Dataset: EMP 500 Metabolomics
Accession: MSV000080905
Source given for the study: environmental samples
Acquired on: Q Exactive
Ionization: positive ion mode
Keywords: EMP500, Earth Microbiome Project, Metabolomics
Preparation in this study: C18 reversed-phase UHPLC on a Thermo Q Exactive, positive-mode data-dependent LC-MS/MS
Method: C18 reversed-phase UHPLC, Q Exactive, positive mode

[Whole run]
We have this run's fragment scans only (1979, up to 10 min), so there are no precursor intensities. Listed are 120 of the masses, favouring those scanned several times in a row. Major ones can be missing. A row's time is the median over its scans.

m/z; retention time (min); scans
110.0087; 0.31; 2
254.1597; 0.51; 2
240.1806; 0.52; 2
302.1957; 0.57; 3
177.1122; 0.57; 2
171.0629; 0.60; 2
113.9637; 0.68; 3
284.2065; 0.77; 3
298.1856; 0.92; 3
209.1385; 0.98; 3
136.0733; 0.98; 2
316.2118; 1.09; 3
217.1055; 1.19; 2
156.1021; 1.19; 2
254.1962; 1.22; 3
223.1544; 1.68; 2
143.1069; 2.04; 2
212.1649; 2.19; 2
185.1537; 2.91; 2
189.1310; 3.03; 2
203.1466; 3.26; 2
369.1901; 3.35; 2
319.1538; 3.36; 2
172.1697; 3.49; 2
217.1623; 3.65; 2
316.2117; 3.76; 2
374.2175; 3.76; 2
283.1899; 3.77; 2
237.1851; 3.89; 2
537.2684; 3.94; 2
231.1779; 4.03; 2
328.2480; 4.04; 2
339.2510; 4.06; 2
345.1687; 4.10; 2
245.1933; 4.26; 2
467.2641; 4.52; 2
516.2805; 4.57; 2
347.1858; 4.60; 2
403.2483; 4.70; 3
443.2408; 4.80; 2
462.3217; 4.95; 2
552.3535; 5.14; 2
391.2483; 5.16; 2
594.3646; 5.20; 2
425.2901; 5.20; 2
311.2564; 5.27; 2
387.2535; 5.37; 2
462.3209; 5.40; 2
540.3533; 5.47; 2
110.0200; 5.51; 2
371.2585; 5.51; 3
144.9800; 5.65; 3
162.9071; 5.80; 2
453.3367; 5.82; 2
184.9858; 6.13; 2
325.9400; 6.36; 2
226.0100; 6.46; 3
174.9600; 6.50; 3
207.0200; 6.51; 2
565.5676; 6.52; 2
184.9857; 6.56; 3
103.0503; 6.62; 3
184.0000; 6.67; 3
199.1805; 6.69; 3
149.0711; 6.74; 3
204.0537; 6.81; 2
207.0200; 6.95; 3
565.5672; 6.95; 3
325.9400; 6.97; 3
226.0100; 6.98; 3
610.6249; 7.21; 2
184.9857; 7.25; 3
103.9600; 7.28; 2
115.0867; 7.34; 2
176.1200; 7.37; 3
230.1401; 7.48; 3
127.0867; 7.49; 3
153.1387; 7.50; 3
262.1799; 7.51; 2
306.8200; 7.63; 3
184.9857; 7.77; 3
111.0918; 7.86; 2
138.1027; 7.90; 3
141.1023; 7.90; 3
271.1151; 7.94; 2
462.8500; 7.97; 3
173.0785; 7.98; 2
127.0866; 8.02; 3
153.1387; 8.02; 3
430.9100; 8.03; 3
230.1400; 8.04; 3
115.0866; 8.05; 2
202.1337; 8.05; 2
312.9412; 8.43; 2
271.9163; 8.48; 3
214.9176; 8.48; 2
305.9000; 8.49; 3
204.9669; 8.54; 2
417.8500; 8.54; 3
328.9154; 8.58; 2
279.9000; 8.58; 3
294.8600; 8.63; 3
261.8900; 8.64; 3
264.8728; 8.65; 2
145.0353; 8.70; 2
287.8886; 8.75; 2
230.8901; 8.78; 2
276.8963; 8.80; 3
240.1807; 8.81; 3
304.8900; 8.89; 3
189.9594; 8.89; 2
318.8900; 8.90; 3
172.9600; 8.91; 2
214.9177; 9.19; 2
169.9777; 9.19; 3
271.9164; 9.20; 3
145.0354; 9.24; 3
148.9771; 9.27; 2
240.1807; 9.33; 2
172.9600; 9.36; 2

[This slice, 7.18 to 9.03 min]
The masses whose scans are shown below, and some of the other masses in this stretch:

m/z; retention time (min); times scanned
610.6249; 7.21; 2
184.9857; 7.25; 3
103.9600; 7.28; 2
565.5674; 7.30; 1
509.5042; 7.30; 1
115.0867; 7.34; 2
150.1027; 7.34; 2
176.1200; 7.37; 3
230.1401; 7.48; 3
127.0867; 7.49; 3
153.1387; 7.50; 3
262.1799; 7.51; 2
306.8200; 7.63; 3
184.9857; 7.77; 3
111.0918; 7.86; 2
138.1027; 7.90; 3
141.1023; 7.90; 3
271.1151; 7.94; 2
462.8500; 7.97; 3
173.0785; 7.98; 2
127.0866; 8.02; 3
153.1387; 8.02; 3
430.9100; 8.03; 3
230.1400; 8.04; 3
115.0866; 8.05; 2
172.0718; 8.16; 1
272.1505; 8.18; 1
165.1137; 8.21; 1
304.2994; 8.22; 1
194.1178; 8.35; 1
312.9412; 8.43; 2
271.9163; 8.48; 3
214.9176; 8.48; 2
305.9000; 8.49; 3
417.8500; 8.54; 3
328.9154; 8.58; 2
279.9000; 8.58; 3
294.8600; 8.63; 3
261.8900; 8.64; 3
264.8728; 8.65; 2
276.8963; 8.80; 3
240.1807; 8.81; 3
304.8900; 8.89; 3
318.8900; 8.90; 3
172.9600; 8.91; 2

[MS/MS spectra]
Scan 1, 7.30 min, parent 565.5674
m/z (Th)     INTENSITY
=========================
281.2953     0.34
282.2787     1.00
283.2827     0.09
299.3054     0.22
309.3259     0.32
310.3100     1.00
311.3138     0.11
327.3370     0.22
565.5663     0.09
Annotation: Ion formula C36H73N2O2+; adduct and structure open. Class: Fatty Acyls.
Peaks:
  565.5663 precursor
  327.3370 C20H43N2O+
  310.3100 C20H40NO+
  309.3259 C20H41N2+
  299.3054 C18H39N2O+
  282.2787 C18H36NO+
  281.2953 C18H37N2+

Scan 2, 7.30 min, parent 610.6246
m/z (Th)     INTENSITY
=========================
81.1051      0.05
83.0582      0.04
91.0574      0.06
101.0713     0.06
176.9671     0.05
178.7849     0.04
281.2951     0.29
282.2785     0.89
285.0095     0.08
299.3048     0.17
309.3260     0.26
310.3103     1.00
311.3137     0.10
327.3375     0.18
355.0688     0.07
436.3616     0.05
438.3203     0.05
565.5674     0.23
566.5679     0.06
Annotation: Ion formula C38H80N3O2+; adduct and structure open. Another ion of the same compound would help confirm this.
Peaks:
  565.5674 C36H73N2O2+ loss of C2H7N
  327.3375 C20H43N2O+
  310.3103 C20H40NO+
  309.3260 C20H41N2+
  299.3048 C18H39N2O+
  282.2785 C18H36NO+
  281.2951 C18H37N2+
  101.0713 C4H9N2O+

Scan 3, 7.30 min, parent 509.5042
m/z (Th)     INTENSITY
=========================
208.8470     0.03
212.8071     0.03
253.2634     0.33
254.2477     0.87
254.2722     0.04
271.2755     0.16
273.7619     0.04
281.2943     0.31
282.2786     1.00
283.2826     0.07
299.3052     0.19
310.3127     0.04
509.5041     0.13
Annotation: Likely formula C32H64N2O2 ([M+H]+, ion C32H65N2O2+). Class: Fatty Acyls.
Ranked candidates for C32H64N2O2 [M+H]+:
  N-[2-(tetradecanoylamino)ethyl]hexadecanamide, CCCCCCCCCCCCCCCC(=O)NCCNC(=O)CCCCCCCCCCCCC, p=50%
  none of these, p=50%
Peaks:
  509.5041 precursor
  310.3127 C20H40NO+
  299.3052 C18H39N2O+
  282.2786 C18H36NO+
  281.2943 C18H37N2+
  271.2755 C16H35N2O+
  254.2477 C16H32NO+
  253.2634 C16H33N2+

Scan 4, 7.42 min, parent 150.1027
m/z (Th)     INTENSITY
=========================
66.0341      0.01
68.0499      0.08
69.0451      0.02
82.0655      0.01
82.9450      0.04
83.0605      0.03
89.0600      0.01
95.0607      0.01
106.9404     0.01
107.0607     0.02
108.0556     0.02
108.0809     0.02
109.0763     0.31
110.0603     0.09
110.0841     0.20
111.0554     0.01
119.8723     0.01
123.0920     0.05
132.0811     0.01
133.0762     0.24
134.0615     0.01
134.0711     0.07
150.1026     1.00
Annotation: Ion formula C8H12N3+; adduct and structure open.
Peaks:
  150.1026 precursor
  134.0711 C7H8N3+ loss of CH4
  133.0762 C8H9N2+ loss of NH3
  123.0920 C7H11N2+ loss of HCN
  109.0763 C6H9N2+ loss of C2H3N
  108.0809 C7H10N+ loss of CH2N2
  108.0556 C5H6N3+ loss of C3H6
  107.0607 C6H7N2+ loss of C2H5N
  95.0607 C5H7N2+ loss of C3H5N
  83.0605 C4H7N2+ loss of C4H5N
  82.0655 C5H8N+ loss of C3H4N2
  69.0451 C3H5N2+ loss of C5H7N
  68.0499 C4H6N+ loss of C4H6N2

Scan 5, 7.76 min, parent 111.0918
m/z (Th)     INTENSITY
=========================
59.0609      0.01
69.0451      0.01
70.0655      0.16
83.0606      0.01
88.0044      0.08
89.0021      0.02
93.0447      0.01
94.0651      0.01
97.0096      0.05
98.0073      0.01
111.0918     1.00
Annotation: Ion formula C6H11N2+; adduct and structure open.
Peaks:
  111.0918 precursor
  83.0606 C4H7N2+ loss of C2H4
  70.0655 C4H8N+ loss of C2H3N
  69.0451 C3H5N2+ loss of C3H6

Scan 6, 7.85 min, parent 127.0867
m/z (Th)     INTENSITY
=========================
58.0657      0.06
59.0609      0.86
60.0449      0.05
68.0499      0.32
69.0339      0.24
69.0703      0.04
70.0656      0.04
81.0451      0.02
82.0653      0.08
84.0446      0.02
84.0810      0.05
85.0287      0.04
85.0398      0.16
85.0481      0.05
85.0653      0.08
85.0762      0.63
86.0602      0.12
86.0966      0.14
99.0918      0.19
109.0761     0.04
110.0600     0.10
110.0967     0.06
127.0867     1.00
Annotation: Likely formula C6H10N2O ([M+H]+, ion C6H11N2O+).
Ranked candidates for C6H10N2O [M+H]+:
  2,4-dimethyl-4,5-dihydro-1H-pyrimidin-6-one, CC1=NC(C)CC(=O)N1, p=45%
  2-methyl-1,4,5,6-tetrahydro-1,3-diazepin-7-one, CC1=NCCCC(=O)N1, p=6%
  none of these, p=49%
Peaks:
  127.0867 precursor
  110.0600 C6H8NO+ loss of NH3
  109.0761 C6H9N2+ loss of H2O
  99.0918 C5H11N2+ loss of CO
  86.0602 C4H8NO+ loss of C2H3N
  85.0762 C4H9N2+ loss of C2H2O
  85.0653 C5H9O+ loss of CH2N2
  85.0398 C3H5N2O+ loss of C3H6
  84.0810 C5H10N+ loss of HNCO
  82.0653 C5H8N+ loss of CH3NO
  70.0656 C4H8N+ loss of C2H3NO
  69.0703 C5H9+ loss of CH2N2O
  69.0339 C4H5O+ loss of C2H6N2
  68.0499 C4H6N+ loss of C2H5NO
  60.0449 C2H6NO+ loss of C4H5N
  59.0609 C2H7N2+ loss of C4H4O
  58.0657 C3H8N+ loss of C3H3NO

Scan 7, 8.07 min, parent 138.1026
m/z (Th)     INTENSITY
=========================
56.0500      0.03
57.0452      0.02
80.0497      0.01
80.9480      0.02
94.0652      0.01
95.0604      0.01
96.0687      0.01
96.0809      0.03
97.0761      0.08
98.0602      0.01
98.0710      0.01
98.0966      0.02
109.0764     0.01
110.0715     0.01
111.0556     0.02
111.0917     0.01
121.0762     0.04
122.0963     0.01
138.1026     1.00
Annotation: Ion formula C7H12N3+; adduct and structure open.
Peaks:
  138.1026 precursor
  121.0762 C7H9N2+ loss of NH3
  111.0917 C6H11N2+ loss of HCN
  110.0715 C5H8N3+ loss of C2H4
  109.0764 C6H9N2+ loss of CH3N
  98.0966 C6H12N+ loss of CN2
  98.0710 C4H8N3+ loss of C3H4
  97.0761 C5H9N2+ loss of C2H3N
  96.0809 C6H10N+ loss of CH2N2
  95.0604 C5H7N2+ loss of C2H5N
  94.0652 C6H8N+ loss of CH4N2
  80.0497 C5H6N+ loss of C2H6N2
  57.0452 C2H5N2+ loss of C5H7N
  56.0500 C3H6N+ loss of C4H6N2

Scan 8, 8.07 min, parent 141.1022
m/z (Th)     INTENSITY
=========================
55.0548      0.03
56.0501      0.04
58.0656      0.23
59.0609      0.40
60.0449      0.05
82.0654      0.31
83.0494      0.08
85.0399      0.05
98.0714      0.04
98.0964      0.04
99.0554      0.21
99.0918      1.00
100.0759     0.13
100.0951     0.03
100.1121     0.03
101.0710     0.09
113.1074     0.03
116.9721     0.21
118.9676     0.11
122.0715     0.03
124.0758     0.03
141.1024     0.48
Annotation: Ion formula C7H13N2O+; adduct and structure open.
Peaks:
  141.1024 precursor
  101.0710 C4H9N2O+ loss of C3H4
  100.0759 C5H10NO+ loss of C2H3N
  99.0918 C5H11N2+ loss of C2H2O
  99.0554 C4H7N2O+ loss of C3H6
  85.0399 C3H5N2O+ loss of C4H8
  83.0494 C5H7O+ loss of C2H6N2
  82.0654 C5H8N+ loss of C2H5NO
  60.0449 C2H6NO+ loss of C5H7N
  59.0609 C2H7N2+ loss of C5H6O
  58.0656 C3H8N+ loss of C4H5NO
  56.0501 C3H6N+ loss of C4H7NO

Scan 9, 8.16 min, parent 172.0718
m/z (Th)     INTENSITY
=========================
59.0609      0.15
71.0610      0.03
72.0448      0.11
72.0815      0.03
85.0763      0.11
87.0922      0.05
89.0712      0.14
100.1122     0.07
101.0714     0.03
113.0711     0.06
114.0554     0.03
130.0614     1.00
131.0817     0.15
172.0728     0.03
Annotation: Likely formula C6H9N3O3 ([M+H]+, ion C6H10N3O3+).
Ranked candidates for C6H9N3O3 [M+H]+:
  CC(=O)NC1CNC(=O)NC1=O (in silico), p=9%
  N-(4-methyl-2,5-dioxoimidazolidin-4-yl)acetamide, CC(=O)NC1(C)NC(=O)NC1=O, p=8%
  N-[(2,5-dioxoimidazolidin-4-yl)methyl]acetamide, CC(=O)NCC1NC(=O)NC1=O, p=7%
  N-(3-methyl-2,5-dioxoimidazolidin-4-yl)acetamide, CC(=O)NC1C(=O)NC(=O)N1C, p=5%
  none of these, p=71%
Peaks:
  172.0728 precursor
  130.0614 C4H8N3O2+ loss of C2H2O
  113.0711 C5H9N2O+ loss of CHNO2
  89.0712 C3H9N2O+ loss of C3HNO2
  85.0763 C4H9N2+ loss of C2HNO3
  72.0448 C3H6NO+
  59.0609 C2H7N2+

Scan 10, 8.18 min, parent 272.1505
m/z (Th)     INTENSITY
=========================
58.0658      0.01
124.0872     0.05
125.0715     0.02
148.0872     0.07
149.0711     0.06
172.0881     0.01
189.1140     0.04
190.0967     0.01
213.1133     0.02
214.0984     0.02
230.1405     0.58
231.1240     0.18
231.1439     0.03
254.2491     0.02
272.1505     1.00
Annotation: Ion formula C14H18N5O+; adduct and structure open. Another ion of the same compound would help confirm this.
Peaks:
  272.1505 precursor
  231.1240 C12H15N4O+ loss of C2H3N
  230.1405 C12H16N5+ loss of C2H2O
  189.1140 C10H13N4+ loss of C4H5NO
  149.0711 C8H9N2O+
  148.0872 C8H10N3+
  124.0872 C6H10N3+

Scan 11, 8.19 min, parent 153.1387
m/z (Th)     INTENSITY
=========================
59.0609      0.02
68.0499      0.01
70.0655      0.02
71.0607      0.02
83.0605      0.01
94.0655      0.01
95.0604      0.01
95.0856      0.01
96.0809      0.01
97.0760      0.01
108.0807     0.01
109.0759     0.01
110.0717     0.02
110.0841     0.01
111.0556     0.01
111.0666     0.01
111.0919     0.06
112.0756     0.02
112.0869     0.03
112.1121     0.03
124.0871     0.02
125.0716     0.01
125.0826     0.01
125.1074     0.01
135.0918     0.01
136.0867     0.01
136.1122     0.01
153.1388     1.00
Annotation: Ion formula C9H17N2+; adduct and structure open.
Peaks:
  153.1388 precursor
  136.1122 C9H14N+ loss of NH3
  125.1074 C7H13N2+ loss of C2H4
  112.1121 C7H14N+ loss of C2H3N
  111.0919 C6H11N2+ loss of C3H6
  109.0759 C6H9N2+ loss of C3H8
  108.0807 C7H10N+ loss of C2H7N
  97.0760 C5H9N2+ loss of C4H8
  96.0809 C6H10N+ loss of C3H7N
  95.0856 C7H11+ loss of C2H6N2
  95.0604 C5H7N2+ loss of C4H10
  94.0655 C6H8N+ loss of C3H9N
  83.0605 C4H7N2+ loss of C5H10
  71.0607 C3H7N2+ loss of C6H10
  70.0655 C4H8N+ loss of C5H9N
  68.0499 C4H6N+ loss of C5H11N
  59.0609 C2H7N2+ loss of C7H10

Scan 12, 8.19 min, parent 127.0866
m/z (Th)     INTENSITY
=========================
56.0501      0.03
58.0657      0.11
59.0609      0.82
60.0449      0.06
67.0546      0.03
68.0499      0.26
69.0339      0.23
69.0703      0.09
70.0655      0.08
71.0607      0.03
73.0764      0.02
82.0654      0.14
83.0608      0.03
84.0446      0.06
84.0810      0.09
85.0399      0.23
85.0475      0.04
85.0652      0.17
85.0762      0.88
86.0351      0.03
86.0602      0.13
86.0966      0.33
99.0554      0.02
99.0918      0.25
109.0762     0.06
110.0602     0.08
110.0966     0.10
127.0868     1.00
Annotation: Ion formula C6H11N2O+; adduct and structure open.
Peaks:
  127.0868 precursor
  110.0602 C6H8NO+ loss of NH3
  109.0762 C6H9N2+ loss of H2O
  99.0918 C5H11N2+ loss of CO
  86.0602 C4H8NO+ loss of C2H3N
  85.0762 C4H9N2+ loss of C2H2O
  85.0652 C5H9O+ loss of CH2N2
  85.0399 C3H5N2O+ loss of C3H6
  84.0810 C5H10N+ loss of HNCO
  84.0446 C4H6NO+ loss of C2H5N
  82.0654 C5H8N+ loss of CH3NO
  70.0655 C4H8N+ loss of C2H3NO
  69.0703 C5H9+ loss of CH2N2O
  69.0339 C4H5O+ loss of C2H6N2
  68.0499 C4H6N+ loss of C2H5NO
  60.0449 C2H6NO+ loss of C4H5N
  59.0609 C2H7N2+ loss of C4H4O
  58.0657 C3H8N+ loss of C3H3NO

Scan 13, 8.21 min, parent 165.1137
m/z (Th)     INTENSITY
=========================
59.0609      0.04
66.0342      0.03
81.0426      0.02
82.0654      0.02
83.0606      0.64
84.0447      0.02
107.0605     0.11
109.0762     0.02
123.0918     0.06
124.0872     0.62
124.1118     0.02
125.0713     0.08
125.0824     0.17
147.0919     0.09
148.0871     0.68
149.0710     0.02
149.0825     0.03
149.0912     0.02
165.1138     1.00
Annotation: Ion formula C8H13N4+; adduct and structure open.
Peaks:
  165.1138 precursor
  149.0825 C7H9N4+ loss of CH4
  148.0871 C8H10N3+ loss of NH3
  125.0824 C5H9N4+ loss of C3H4
  124.0872 C6H10N3+ loss of C2H3N
  123.0918 C7H11N2+ loss of CH2N2
  107.0605 C6H7N2+ loss of C2H6N2
  83.0606 C4H7N2+ loss of C4H6N2
  66.0342 C4H4N+ loss of C4H9N3
  59.0609 C2H7N2+

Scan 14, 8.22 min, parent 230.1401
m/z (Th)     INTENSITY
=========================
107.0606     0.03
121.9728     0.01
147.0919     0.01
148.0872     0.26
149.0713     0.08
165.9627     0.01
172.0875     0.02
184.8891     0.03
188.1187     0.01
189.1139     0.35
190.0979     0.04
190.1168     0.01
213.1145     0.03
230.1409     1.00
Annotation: Ion formula C12H16N5+; adduct and structure open.
Peaks:
  230.1409 precursor
  213.1145 C12H13N4+ loss of NH3
  189.1139 C10H13N4+ loss of C2H3N
  172.0875 C10H10N3+ loss of C2H6N2
  148.0872 C8H10N3+ loss of C4H6N2
  107.0606 C6H7N2+

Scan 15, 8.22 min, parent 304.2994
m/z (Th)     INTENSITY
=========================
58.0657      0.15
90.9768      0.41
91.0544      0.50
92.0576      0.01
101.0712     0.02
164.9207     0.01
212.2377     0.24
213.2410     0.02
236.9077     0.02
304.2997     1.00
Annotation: Benzododecinium, CCCCCCCCCCCC[N+](C)(C)Cc1ccccc1 or a close isomer (C21H38N, [M]+). Class: Benzene and substituted derivatives.
Ranked candidates for C21H38N [M]+:
  Benzododecinium, CCCCCCCCCCCC[N+](C)(C)Cc1ccccc1, p=46%
  none of these, p=54%
Peaks:
  304.2997 precursor
  212.2377 C14H30N+ loss of C7H8
  91.0544 C7H7+
  58.0657 C3H8N+

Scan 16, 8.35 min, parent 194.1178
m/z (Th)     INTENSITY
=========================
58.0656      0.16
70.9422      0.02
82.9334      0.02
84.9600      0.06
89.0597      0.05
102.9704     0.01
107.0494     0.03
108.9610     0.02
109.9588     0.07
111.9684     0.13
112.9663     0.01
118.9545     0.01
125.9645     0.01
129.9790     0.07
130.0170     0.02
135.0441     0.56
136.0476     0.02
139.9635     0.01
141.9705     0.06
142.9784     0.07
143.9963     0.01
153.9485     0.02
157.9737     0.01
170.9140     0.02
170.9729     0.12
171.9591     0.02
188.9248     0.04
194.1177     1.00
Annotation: Ion formula C11H16NO2+; adduct and structure open.
Ranked candidates:
  4-[2-(methylamino)propyl]benzoic acid, CNC(C)Cc1ccc(C(=O)O)cc1 as [M+H]+, p=6%
  3,4-Methylenedioxy-N-methylamphetamine (MDMA), CNC(C)Cc1ccc2c(c1)OCO2 as [M+H]+, p=6%
  (4-carboxyphenyl)methyl-trimethylazanium, C[N+](C)(C)Cc1ccc(C(=O)O)cc1 as [M]+, p=5%
  none of these, p=83%
Peaks:
  194.1177 precursor
  135.0441 C8H7O2+ loss of C3H9N
  107.0494 C7H7O+ loss of C4H9NO
  58.0656 C3H8N+

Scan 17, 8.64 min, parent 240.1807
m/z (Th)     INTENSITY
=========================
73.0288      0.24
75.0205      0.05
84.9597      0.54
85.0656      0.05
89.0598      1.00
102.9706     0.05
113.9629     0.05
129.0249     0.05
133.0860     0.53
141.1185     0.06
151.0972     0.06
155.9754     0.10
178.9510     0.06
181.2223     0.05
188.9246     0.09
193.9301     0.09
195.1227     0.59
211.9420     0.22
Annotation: Ion formula C10H26NO5+; adduct and structure open. Another ion of the same compound would help confirm this.
Peaks:
  195.1227 C8H19O5+ loss of C2H7N
  151.0972 C6H15O4+ loss of C4H11NO
  89.0598 C4H9O2+
  85.0656 C5H9O+
  73.0288 C3H5O2+

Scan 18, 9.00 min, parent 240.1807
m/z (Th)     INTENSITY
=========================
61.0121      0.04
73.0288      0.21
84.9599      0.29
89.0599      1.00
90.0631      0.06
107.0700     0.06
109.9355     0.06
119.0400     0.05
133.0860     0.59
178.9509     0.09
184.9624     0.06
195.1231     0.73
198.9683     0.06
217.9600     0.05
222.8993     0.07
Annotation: Ion formula C10H26NO5+; adduct and structure open. Another ion of the same compound would help confirm this.
Peaks:
  195.1231 C8H19O5+ loss of C2H7N
  107.0700 C4H11O3+
  89.0599 C4H9O2+
  73.0288 C3H5O2+

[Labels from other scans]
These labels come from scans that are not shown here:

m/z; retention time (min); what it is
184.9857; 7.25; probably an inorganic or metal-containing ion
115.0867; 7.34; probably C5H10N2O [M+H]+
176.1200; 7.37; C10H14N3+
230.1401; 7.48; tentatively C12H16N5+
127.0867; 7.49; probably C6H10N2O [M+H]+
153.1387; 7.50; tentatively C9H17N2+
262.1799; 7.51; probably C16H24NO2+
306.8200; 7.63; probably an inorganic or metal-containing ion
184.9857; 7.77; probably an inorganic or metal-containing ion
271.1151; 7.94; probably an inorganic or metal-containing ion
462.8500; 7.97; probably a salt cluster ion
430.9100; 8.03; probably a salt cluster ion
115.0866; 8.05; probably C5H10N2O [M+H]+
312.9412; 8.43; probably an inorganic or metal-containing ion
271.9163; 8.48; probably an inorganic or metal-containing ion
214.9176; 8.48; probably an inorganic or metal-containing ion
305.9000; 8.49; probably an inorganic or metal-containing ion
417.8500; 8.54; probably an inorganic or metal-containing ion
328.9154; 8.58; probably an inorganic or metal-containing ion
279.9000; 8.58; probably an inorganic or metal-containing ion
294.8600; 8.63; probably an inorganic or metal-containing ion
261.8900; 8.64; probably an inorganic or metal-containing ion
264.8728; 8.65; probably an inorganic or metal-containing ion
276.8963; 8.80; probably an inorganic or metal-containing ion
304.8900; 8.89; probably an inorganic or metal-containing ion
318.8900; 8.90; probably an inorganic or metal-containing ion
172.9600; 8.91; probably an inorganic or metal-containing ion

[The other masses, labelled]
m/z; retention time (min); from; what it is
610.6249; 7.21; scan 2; probably C38H80N3O2+
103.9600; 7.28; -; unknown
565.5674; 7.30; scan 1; C36H73N2O2+
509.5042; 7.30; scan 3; probably C32H64N2O2 [M+H]+
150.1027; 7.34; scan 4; C8H12N3+
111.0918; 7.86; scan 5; C6H11N2+
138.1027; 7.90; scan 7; C7H12N3+
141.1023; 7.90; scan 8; C7H13N2O+
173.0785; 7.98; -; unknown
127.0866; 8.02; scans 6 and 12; probably C6H10N2O [M+H]+
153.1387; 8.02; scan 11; C9H17N2+
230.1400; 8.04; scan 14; C12H16N5+
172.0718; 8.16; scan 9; probably C6H9N3O3 [M+H]+
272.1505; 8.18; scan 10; probably C14H18N5O+
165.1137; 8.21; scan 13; C8H13N4+
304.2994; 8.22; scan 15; Benzododecinium or an isomer, C21H38N [M]+, usually a lab contaminant
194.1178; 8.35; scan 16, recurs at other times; C11H16NO2+ (perhaps background, or a peak's tail)
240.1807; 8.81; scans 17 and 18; probably C10H26NO5+